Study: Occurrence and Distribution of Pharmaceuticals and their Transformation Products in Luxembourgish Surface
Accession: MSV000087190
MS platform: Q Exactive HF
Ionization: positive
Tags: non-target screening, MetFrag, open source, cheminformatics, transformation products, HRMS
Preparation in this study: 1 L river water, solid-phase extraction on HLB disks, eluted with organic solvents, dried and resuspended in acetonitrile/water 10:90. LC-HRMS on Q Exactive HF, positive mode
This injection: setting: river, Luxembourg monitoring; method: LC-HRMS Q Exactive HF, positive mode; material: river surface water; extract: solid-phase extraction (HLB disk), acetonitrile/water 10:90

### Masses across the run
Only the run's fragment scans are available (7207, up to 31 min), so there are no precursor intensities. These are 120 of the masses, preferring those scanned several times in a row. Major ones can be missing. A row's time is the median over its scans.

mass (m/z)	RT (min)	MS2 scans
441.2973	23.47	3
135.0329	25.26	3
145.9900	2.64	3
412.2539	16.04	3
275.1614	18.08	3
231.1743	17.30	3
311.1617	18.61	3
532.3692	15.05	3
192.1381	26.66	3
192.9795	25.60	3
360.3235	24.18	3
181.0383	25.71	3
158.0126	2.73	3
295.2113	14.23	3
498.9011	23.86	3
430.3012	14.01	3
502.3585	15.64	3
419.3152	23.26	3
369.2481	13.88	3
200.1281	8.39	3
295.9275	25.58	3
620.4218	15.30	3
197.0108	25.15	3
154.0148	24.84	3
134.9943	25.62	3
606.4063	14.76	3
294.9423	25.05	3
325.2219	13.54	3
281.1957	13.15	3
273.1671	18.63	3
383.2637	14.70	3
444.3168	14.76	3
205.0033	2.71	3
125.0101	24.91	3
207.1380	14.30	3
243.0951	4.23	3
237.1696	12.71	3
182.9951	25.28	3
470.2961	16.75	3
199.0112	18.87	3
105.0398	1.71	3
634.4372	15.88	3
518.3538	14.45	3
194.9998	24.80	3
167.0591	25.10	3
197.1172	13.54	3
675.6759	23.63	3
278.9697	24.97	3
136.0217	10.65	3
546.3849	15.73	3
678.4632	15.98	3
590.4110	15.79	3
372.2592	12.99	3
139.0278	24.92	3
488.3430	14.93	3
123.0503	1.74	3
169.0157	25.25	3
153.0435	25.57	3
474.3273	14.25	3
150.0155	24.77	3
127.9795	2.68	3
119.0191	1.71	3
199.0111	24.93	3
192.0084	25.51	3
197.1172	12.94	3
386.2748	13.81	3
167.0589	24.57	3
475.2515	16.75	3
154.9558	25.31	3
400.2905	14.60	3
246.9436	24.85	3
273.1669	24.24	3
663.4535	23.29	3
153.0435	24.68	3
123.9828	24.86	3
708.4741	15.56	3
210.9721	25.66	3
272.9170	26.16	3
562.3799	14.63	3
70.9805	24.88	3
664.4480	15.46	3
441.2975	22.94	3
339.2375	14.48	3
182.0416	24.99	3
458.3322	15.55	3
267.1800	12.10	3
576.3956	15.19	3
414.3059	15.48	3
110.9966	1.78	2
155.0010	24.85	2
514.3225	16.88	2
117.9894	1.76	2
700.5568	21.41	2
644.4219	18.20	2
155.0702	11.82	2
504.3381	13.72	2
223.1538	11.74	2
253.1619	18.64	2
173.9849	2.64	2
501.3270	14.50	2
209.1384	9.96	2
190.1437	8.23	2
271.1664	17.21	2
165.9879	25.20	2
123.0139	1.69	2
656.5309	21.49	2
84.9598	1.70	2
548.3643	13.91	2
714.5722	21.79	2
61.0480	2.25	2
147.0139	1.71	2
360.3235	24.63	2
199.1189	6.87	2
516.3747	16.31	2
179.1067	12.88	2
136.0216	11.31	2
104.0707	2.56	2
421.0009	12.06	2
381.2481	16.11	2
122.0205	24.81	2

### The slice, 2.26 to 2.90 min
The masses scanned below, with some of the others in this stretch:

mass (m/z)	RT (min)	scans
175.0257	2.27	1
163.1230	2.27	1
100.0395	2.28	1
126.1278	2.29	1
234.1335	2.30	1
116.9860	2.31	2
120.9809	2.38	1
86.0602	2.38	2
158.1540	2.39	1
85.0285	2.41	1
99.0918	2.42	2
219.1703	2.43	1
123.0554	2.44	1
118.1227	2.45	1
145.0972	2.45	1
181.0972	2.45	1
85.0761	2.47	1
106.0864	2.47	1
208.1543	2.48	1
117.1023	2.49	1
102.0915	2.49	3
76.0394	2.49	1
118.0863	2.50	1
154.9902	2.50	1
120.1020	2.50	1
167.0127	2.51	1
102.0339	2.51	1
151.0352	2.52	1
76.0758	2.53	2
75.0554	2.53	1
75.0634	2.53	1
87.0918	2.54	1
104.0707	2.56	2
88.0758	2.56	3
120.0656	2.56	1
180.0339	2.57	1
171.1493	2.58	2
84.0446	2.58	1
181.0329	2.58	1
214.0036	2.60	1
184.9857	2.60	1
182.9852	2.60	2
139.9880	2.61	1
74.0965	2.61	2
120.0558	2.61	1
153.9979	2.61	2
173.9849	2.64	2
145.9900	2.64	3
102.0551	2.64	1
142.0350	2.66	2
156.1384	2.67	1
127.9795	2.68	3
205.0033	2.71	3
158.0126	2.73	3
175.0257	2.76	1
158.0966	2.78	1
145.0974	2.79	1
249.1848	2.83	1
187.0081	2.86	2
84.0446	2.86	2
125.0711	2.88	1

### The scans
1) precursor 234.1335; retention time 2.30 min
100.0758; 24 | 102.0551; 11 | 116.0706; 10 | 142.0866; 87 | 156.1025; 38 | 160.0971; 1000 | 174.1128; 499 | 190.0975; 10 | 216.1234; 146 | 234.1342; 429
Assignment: C10H20NO5+; most likely C10H19NO5 as [M+H]+. No structure assigned. Estimated probability 0.99. Likely class: Carboxylic acids and derivatives.
Assigned peaks: 142.0866 = C7H12NO2+ loss of C3H8O3; 160.0971 = C7H14NO3+ loss of C3H6O2; 174.1128 = C8H16NO3+ loss of C2H4O2; 216.1234 = C10H18NO4+ loss of H2O; 234.1342 = precursor

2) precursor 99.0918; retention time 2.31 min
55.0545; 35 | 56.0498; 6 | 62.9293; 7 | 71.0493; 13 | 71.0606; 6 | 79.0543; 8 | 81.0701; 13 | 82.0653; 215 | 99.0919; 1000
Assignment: C5H11N2+; most likely C5H10N2 as [M+H]+. No structure assigned. Estimated probability 0.84.
Candidates for C5H10N2 [M+H]+, with the chance of each: 5-aminopentanenitrile, N#CCCCCN 24%; none of these 76%
Assigned peaks: 55.0545 = C4H7+ loss of CH4N2; 82.0653 = C5H8N+ loss of NH3; 99.0919 = precursor

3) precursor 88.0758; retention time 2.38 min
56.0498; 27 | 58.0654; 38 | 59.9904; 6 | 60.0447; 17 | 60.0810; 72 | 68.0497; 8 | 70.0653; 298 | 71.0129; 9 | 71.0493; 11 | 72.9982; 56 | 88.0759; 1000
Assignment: The ion is C4H10NO+. Estimated probability 1.00.
Assigned peaks: 56.0498 = C3H6N+ loss of CH4O; 58.0654 = C3H8N+ loss of CH2O; 60.0447 = C2H6NO+ loss of C2H4; 60.0810 = C3H10N+ loss of CO; 70.0653 = C4H8N+ loss of H2O; 88.0759 = precursor

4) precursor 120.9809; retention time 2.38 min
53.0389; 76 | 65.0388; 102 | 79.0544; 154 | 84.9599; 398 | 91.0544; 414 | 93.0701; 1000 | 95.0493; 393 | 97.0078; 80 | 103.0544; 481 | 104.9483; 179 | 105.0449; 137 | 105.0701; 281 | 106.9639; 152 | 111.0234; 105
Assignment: Mass differences fit 2 H2O to 84.9599.

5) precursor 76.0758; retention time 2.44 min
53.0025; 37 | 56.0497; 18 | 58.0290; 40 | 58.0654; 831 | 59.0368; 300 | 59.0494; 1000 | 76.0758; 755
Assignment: C3H10NO+; most likely C3H9NO as [M+H]+. No structure assigned. Estimated probability 1.00. Likely class: Organonitrogen compounds.
Candidates for C3H9NO [M+H]+, with the chance of each: Alaninol, CC(N)CO 19%; 3-Amino-1-propanol, NCCCO 6%; 1-Amino-2-propanol, CC(O)CN 4%; none of these 71%
Assigned peaks: 58.0654 = C3H8N+ loss of H2O; 59.0494 = C3H7O+ loss of NH3; 76.0758 = precursor

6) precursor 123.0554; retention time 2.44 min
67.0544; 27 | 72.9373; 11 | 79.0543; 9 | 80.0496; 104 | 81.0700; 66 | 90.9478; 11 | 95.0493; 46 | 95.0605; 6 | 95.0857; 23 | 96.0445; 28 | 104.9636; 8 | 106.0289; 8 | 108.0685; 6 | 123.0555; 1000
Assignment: Likely Nicotinamide, NC(=O)c1cccnc1 (C6H6N2O, [M+H]+). Estimated probability 0.80. Likely class: Pyridines and derivatives.
Candidates for C6H6N2O [M+H]+, with the chance of each: Nicotinamide, NC(=O)c1cccnc1 80%; none of these 20%
Assigned peaks: 67.0544 = C5H7+ loss of CN2O; 80.0496 = C5H6N+ loss of HNCO; 95.0605 = C5H7N2+ loss of CO; 96.0445 = C5H6NO+ loss of HCN; 106.0289 = C6H4NO+ loss of NH3; 123.0555 = precursor

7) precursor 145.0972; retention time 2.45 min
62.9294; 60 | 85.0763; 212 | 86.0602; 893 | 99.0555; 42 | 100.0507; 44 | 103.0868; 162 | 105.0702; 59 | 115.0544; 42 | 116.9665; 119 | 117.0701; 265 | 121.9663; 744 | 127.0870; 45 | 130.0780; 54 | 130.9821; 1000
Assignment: Mass differences fit C2H2O to 103.0868, C2H4O2 to 85.0763. By mass alone: 103.0868 C4H11N2O+, 86.0602 C4H8NO+, 85.0763 C4H9N2+.

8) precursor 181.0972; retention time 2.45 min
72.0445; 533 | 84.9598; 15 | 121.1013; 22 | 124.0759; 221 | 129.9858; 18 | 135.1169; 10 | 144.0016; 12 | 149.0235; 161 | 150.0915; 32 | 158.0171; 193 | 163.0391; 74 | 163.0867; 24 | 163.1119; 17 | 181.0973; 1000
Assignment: The ion is C9H13N2O2+. Estimated probability 1.00.
Assigned peaks: 72.0445 = C3H6NO+; 124.0759 = C7H10NO+ loss of C2H3NO; 163.0867 = C9H11N2O+ loss of H2O; 181.0973 = precursor

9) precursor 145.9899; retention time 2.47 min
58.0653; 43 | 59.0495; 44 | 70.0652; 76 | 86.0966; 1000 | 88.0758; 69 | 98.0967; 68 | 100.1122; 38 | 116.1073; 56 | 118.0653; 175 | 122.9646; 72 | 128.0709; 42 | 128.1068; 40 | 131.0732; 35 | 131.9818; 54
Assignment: Unassigned.

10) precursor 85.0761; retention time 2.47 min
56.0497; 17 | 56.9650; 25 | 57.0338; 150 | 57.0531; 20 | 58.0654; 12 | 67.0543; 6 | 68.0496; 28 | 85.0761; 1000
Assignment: The ion is C4H9N2+. This scan alone may not settle the call.

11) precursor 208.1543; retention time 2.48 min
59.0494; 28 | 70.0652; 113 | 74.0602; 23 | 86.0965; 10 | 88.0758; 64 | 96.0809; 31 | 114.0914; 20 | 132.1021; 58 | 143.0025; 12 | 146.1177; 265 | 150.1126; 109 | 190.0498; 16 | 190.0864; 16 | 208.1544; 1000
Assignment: The ion is C9H22NO4+. Estimated probability 1.00.
Candidates for C9H22NO4 [M]+, with the chance of each: tris(2-hydroxyethyl)-(2-hydroxypropyl)azanium, CC(O)C[N+](CCO)(CCO)CCO 19%; none of these 81%
Assigned peaks: 59.0494 = C3H7O+; 70.0652 = C4H8N+; 74.0602 = C3H8NO+; 88.0758 = C4H10NO+; 96.0809 = C6H10N+; 114.0914 = C6H12NO+; 132.1021 = C6H14NO2+ loss of C3H8O2; 146.1177 = C7H16NO2+ loss of C2H6O2; 150.1126 = C6H16NO3+ loss of C3H6O; 208.1544 = precursor

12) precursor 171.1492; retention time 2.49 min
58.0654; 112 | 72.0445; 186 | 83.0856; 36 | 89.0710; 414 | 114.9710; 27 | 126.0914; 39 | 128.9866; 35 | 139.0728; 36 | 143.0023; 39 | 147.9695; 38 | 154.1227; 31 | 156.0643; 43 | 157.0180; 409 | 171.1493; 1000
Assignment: Tentatively 3-Cyclohexyl-1,1-dimethylurea, CN(C)C(=O)NC1CCCCC1 (C9H18N2O, [M+H]+). Estimated probability 0.51.
Candidates for C9H18N2O [M+H]+, with the chance of each: 3-Cyclohexyl-1,1-dimethylurea, CN(C)C(=O)NC1CCCCC1 51%; none of these 49%
Assigned peaks: 58.0654 = C3H8N+; 72.0445 = C3H6NO+ loss of C6H13N; 83.0856 = C6H11+ loss of C3H8N2O; 89.0710 = C3H9N2O+ loss of C6H10; 126.0914 = C7H12NO+ loss of C2H7N; 154.1227 = C9H16NO+ loss of NH3; 171.1493 = precursor

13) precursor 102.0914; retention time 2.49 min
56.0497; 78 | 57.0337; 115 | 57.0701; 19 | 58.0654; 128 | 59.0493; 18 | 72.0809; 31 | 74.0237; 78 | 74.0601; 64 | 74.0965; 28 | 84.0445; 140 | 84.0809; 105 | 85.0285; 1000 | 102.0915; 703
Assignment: Ion formula probably C5H12NO+. This scan alone may not settle the call.

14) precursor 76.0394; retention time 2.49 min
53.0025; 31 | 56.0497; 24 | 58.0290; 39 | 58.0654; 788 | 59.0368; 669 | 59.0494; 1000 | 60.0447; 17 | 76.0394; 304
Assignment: The ion is C2H6NO2+. Some main peaks are unassigned, so the spectrum may be mixed.

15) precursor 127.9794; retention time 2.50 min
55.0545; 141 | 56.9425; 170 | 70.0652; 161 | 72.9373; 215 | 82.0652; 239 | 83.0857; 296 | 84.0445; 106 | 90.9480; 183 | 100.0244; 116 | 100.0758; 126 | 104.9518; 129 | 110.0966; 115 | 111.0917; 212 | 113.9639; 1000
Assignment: Probably not a sample metabolite as such: iron adduct ion, FeC3H6NO+. Estimated probability 0.97.

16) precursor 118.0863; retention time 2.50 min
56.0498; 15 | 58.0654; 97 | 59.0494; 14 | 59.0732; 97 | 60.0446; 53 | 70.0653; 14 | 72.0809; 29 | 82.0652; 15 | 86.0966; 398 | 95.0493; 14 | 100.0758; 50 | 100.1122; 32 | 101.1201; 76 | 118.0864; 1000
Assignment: The ion is C5H12NO2+.

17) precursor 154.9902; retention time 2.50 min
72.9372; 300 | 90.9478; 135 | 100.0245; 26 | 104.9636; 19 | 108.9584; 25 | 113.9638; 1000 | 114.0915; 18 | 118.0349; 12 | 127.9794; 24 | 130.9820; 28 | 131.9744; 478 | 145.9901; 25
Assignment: Reads as inorganic or metal-containing ion. Estimated probability 0.80.

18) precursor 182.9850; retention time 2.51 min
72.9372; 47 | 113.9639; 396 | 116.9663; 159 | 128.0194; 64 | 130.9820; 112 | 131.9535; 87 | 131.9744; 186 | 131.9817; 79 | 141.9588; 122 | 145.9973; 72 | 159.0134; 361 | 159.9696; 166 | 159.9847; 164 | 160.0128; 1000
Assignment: Probably not a sample metabolite as such: iron adduct ion, FeC5H7N2O2+. This scan alone may not settle the call. Estimated probability 0.91.

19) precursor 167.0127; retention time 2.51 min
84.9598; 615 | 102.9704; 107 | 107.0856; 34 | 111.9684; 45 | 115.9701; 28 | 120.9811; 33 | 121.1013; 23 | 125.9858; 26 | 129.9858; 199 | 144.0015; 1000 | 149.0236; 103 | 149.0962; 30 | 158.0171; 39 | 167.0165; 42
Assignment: Reads as inorganic or metal-containing ion. This scan alone may not settle the call. Estimated probability 0.78.

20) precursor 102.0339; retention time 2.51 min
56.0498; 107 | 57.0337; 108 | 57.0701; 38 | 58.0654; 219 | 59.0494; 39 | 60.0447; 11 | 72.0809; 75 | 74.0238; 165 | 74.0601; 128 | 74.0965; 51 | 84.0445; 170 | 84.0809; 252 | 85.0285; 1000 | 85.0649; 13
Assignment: Ion formula probably C7H4N+. Another ion of the same compound would help confirm this. Some main peaks are unassigned, so the spectrum may be mixed.

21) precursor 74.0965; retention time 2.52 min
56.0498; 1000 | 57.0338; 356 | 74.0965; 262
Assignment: The ion is C4H12N+.

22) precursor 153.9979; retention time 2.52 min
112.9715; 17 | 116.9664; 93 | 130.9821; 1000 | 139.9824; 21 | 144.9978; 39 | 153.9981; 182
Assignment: Reads as inorganic or metal-containing ion. Estimated probability 0.80.

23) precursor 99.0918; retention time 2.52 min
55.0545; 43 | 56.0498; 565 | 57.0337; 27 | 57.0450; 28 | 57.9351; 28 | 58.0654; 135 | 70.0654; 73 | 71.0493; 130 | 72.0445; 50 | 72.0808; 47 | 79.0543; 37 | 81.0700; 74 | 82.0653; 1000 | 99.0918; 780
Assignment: C5H11N2+; most likely C5H10N2 as [M+H]+. No structure assigned. Estimated probability 0.77.
Assigned peaks: 55.0545 = C4H7+ loss of CH4N2; 56.0498 = C3H6N+ loss of C2H5N; 58.0654 = C3H8N+ loss of C2H3N; 70.0654 = C4H8N+ loss of CH3N; 72.0808 = C4H10N+ loss of HCN; 82.0653 = C5H8N+ loss of NH3; 99.0918 = precursor

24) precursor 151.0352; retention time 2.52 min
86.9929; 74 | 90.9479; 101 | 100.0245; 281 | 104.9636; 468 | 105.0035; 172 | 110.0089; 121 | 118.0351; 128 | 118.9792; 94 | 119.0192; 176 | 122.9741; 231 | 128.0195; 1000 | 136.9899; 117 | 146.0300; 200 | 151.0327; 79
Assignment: Unassigned.

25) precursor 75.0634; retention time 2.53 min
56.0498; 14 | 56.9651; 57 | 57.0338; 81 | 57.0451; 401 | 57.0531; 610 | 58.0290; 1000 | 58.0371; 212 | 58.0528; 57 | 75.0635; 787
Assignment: The ion is C3H8NO+. What was isolated is the M+1 isotope of that ion.

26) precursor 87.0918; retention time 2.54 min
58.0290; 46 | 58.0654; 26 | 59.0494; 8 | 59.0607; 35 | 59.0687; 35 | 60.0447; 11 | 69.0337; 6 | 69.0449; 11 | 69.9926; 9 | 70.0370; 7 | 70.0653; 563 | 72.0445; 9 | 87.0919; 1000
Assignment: Tentatively Piperazine, C1CNCCN1 (C4H10N2, [M+H]+). Estimated probability 0.68.
Candidates for C4H10N2 [M+H]+, with the chance of each: Piperazine, C1CNCCN1 68%; pyrrolidin-3-amine, NC1CCNC1 4%; none of these 28%
Assigned peaks: 58.0654 = C3H8N+ loss of CH3N; 59.0607 = C2H7N2+ loss of C2H4; 70.0653 = C4H8N+ loss of NH3; 87.0919 = precursor

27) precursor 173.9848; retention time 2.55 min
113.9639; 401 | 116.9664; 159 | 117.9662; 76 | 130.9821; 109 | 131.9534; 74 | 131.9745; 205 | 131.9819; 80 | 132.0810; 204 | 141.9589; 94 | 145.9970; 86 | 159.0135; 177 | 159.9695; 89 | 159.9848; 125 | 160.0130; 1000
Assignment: Probably not a sample metabolite as such: iron adduct ion, FeC4H8NO3+. This scan alone may not settle the call. Estimated probability 0.95.

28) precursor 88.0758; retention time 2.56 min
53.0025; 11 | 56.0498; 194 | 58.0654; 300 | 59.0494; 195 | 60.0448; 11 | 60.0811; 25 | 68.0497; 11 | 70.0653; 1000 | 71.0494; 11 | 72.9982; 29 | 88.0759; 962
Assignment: The ion is C4H10NO+. Estimated probability 1.00.
Assigned peaks: 56.0498 = C3H6N+ loss of CH4O; 58.0654 = C3H8N+ loss of CH2O; 59.0494 = C3H7O+ loss of CH3N; 70.0653 = C4H8N+ loss of H2O; 88.0759 = precursor

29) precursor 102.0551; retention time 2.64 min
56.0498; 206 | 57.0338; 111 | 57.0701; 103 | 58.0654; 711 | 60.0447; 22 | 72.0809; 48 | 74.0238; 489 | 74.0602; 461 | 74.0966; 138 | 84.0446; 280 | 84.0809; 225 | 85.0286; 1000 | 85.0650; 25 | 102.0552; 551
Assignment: C4H8NO2+; most likely C4H7NO2 as [M+H]+. No structure assigned. Estimated probability 0.84.
Candidates for C4H7NO2 [M+H]+, with the chance of each: Homoserine lactone, NC1CCOC1=O 13%; 4-aminooxolan-2-one, NC1COC(=O)C1 4%; Acetoacetamide, CC(=O)CC(N)=O 3%; 5-aminooxolan-2-one, NC1CCC(=O)O1 3%; none of these 77%
Assigned peaks: 56.0498 = C3H6N+ loss of CH2O2; 57.0338 = C3H5O+ loss of CH3NO; 58.0654 = C3H8N+ loss of CO2; 74.0238 = C2H4NO2+ loss of C2H4; 74.0602 = C3H8NO+ loss of CO; 84.0446 = C4H6NO+ loss of H2O; 85.0286 = C4H5O2+ loss of NH3; 102.0552 = precursor

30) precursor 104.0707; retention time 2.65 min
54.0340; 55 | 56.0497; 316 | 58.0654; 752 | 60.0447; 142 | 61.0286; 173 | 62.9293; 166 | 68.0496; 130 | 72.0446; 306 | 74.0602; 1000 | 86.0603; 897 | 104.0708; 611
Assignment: C4H10NO2+; most likely C4H9NO2 as [M+H]+. No structure assigned. Estimated probability 0.98.
Candidates for C4H9NO2 [M+H]+, with the chance of each: [3-(hydroxymethyl)aziridin-2-yl]methanol, OCC1NC1CO 7%; 2-(2-hydroxyethylamino)acetaldehyde, O=CCNCCO 5%; none of these 88%
Assigned peaks: 54.0340 = C3H4N+; 56.0497 = C3H6N+ loss of CH4O2; 58.0654 = C3H8N+ loss of CH2O2; 60.0447 = C2H6NO+ loss of C2H4O; 61.0286 = C2H5O2+ loss of C2H5N; 68.0496 = C4H6N+ loss of 2 H2O; 72.0446 = C3H6NO+ loss of CH4O; 74.0602 = C3H8NO+ loss of CH2O; 86.0603 = C4H8NO+ loss of H2O; 104.0708 = precursor

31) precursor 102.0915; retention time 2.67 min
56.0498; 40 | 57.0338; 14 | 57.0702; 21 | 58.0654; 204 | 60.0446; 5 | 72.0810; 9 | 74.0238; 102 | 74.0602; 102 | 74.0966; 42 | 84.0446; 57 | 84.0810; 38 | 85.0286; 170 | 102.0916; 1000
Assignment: The ion is C5H12NO+. Estimated probability 1.00.
Assigned peaks: 56.0498 = C3H6N+ loss of C2H6O; 57.0338 = C3H5O+ loss of C2H7N; 57.0702 = C4H9+ loss of CH3NO; 58.0654 = C3H8N+ loss of C2H4O; 72.0810 = C4H10N+ loss of CH2O; 74.0602 = C3H8NO+ loss of C2H4; 74.0966 = C4H12N+ loss of CO; 84.0810 = C5H10N+ loss of H2O; 102.0916 = precursor

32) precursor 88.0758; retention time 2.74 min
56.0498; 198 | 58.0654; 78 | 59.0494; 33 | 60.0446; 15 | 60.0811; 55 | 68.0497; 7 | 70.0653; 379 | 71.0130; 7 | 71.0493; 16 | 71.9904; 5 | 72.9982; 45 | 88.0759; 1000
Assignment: C4H10NO+; most likely C4H9NO as [M+H]+. No structure assigned. Estimated probability 0.98.
Candidates for C4H9NO [M+H]+, with the chance of each: 2-(1-Aziridinyl)ethanol, OCCN1CC1 16%; butanal oxime, CCCC=NO 3%; N-propylformamide, CCCNC=O 3%; none of these 78%
Assigned peaks: 56.0498 = C3H6N+ loss of CH4O; 58.0654 = C3H8N+ loss of CH2O; 59.0494 = C3H7O+ loss of CH3N; 60.0811 = C3H10N+ loss of CO; 70.0653 = C4H8N+ loss of H2O; 71.0493 = C4H7O+ loss of NH3; 88.0759 = precursor

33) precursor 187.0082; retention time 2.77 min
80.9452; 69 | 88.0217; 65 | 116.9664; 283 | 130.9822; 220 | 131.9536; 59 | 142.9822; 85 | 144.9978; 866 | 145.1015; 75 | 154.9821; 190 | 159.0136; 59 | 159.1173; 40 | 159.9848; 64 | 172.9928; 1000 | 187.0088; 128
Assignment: Mass differences fit CH4O to 154.9821, C2H2O to 144.9978.

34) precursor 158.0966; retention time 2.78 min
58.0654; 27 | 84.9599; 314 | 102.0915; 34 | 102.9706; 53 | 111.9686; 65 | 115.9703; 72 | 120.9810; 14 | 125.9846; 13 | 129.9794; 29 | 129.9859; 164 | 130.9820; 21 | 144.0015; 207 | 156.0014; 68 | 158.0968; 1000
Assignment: Ion formula probably C11H12N+. This spectrum alone may not be enough to confirm it.

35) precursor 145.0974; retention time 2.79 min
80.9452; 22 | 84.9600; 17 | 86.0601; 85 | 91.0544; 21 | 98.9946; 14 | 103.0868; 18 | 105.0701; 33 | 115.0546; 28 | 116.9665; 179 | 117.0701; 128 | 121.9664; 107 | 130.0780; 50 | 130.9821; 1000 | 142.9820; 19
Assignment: C6H13N2O2+; most likely C6H12N2O2 as [M+H]+. No structure assigned.

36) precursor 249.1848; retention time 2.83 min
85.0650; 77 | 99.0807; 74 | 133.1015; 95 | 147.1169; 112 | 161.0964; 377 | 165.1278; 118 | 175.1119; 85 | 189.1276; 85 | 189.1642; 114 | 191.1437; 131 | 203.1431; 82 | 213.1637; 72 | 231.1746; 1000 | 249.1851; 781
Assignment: C16H25O2+; most likely C16H24O2 as [M+H]+. No structure assigned. Estimated probability 0.79.
Assigned peaks: 85.0650 = C5H9O+; 99.0807 = C6H11O+; 133.1015 = C10H13+; 147.1169 = C11H15+; 161.0964 = C11H13O+ loss of C5H12O; 165.1278 = C11H17O+ loss of C5H8O; 175.1119 = C12H15O+ loss of C4H10O; 189.1276 = C13H17O+ loss of C3H8O; 189.1642 = C14H21+ loss of C2H4O2; 191.1437 = C13H19O+ loss of C3H6O; 203.1431 = C14H19O+ loss of C2H6O; 213.1637 = C16H21+ loss of 2 H2O; 231.1746 = C16H23O+ loss of H2O; 249.1851 = precursor

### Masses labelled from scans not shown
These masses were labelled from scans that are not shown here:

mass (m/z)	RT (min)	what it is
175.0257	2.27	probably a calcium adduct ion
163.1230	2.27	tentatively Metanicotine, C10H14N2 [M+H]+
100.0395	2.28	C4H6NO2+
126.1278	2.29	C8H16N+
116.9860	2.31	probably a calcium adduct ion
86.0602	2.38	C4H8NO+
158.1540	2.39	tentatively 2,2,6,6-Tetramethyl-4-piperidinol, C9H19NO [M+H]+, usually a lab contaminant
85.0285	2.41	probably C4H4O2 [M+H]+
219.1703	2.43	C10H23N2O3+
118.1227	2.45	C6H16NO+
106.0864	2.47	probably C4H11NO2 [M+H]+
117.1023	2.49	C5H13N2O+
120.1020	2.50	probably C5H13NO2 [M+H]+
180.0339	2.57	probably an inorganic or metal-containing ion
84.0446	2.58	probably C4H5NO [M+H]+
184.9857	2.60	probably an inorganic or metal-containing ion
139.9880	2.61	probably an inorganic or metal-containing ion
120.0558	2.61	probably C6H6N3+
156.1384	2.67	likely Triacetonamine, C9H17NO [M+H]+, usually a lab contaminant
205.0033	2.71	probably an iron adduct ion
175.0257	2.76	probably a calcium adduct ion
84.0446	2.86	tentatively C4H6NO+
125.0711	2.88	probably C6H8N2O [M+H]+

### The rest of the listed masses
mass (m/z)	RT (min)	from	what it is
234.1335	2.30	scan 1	probably C10H19NO5 [M+H]+
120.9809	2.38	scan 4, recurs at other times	unknown (perhaps background, or a peak's tail)
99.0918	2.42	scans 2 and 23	probably C5H10N2 [M+H]+
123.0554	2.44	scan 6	likely Nicotinamide, C6H6N2O [M+H]+
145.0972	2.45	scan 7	unknown
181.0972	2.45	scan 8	C9H13N2O2+
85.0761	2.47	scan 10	probably C4H9N2+
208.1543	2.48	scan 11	C9H22NO4+
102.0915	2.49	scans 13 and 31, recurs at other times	tentatively C5H12NO+ (perhaps background, or a peak's tail)
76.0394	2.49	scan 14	probably C2H6NO2+ (the spectrum may be mixed)
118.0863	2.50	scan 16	probably C5H12NO2+
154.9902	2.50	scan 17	probably an inorganic or metal-containing ion
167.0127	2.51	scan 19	probably an inorganic or metal-containing ion
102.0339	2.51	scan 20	tentatively C7H4N+ (the spectrum may be mixed)
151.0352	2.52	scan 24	unknown
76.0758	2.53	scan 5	probably C3H9NO [M+H]+
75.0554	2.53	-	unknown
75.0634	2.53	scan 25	perhaps an isotope peak of C3H8NO+
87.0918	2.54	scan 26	tentatively Piperazine, C4H10N2 [M+H]+
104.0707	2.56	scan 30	probably C4H9NO2 [M+H]+
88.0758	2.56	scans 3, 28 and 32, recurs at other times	probably C4H9NO [M+H]+ (perhaps background, or a peak's tail)
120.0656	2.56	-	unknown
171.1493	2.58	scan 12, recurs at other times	tentatively 3-Cyclohexyl-1,1-dimethylurea, C9H18N2O [M+H]+ (perhaps background, or a peak's tail)
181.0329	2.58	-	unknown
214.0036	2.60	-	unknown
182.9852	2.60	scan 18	probably an iron adduct ion
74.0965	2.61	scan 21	probably C4H12N+
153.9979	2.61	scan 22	probably an inorganic or metal-containing ion
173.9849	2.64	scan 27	probably an iron adduct ion
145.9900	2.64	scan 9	unknown
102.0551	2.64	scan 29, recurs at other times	probably C4H7NO2 [M+H]+ (perhaps background, or a peak's tail)
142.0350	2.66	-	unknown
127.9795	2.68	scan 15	probably an iron adduct ion
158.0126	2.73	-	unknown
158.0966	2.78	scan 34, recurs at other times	tentatively C11H12N+ (perhaps background, or a peak's tail)
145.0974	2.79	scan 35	probably C6H12N2O2 [M+H]+
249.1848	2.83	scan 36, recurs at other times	probably C16H24O2 [M+H]+ (perhaps background, or a peak's tail)
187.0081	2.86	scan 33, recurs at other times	unknown (perhaps background, or a peak's tail)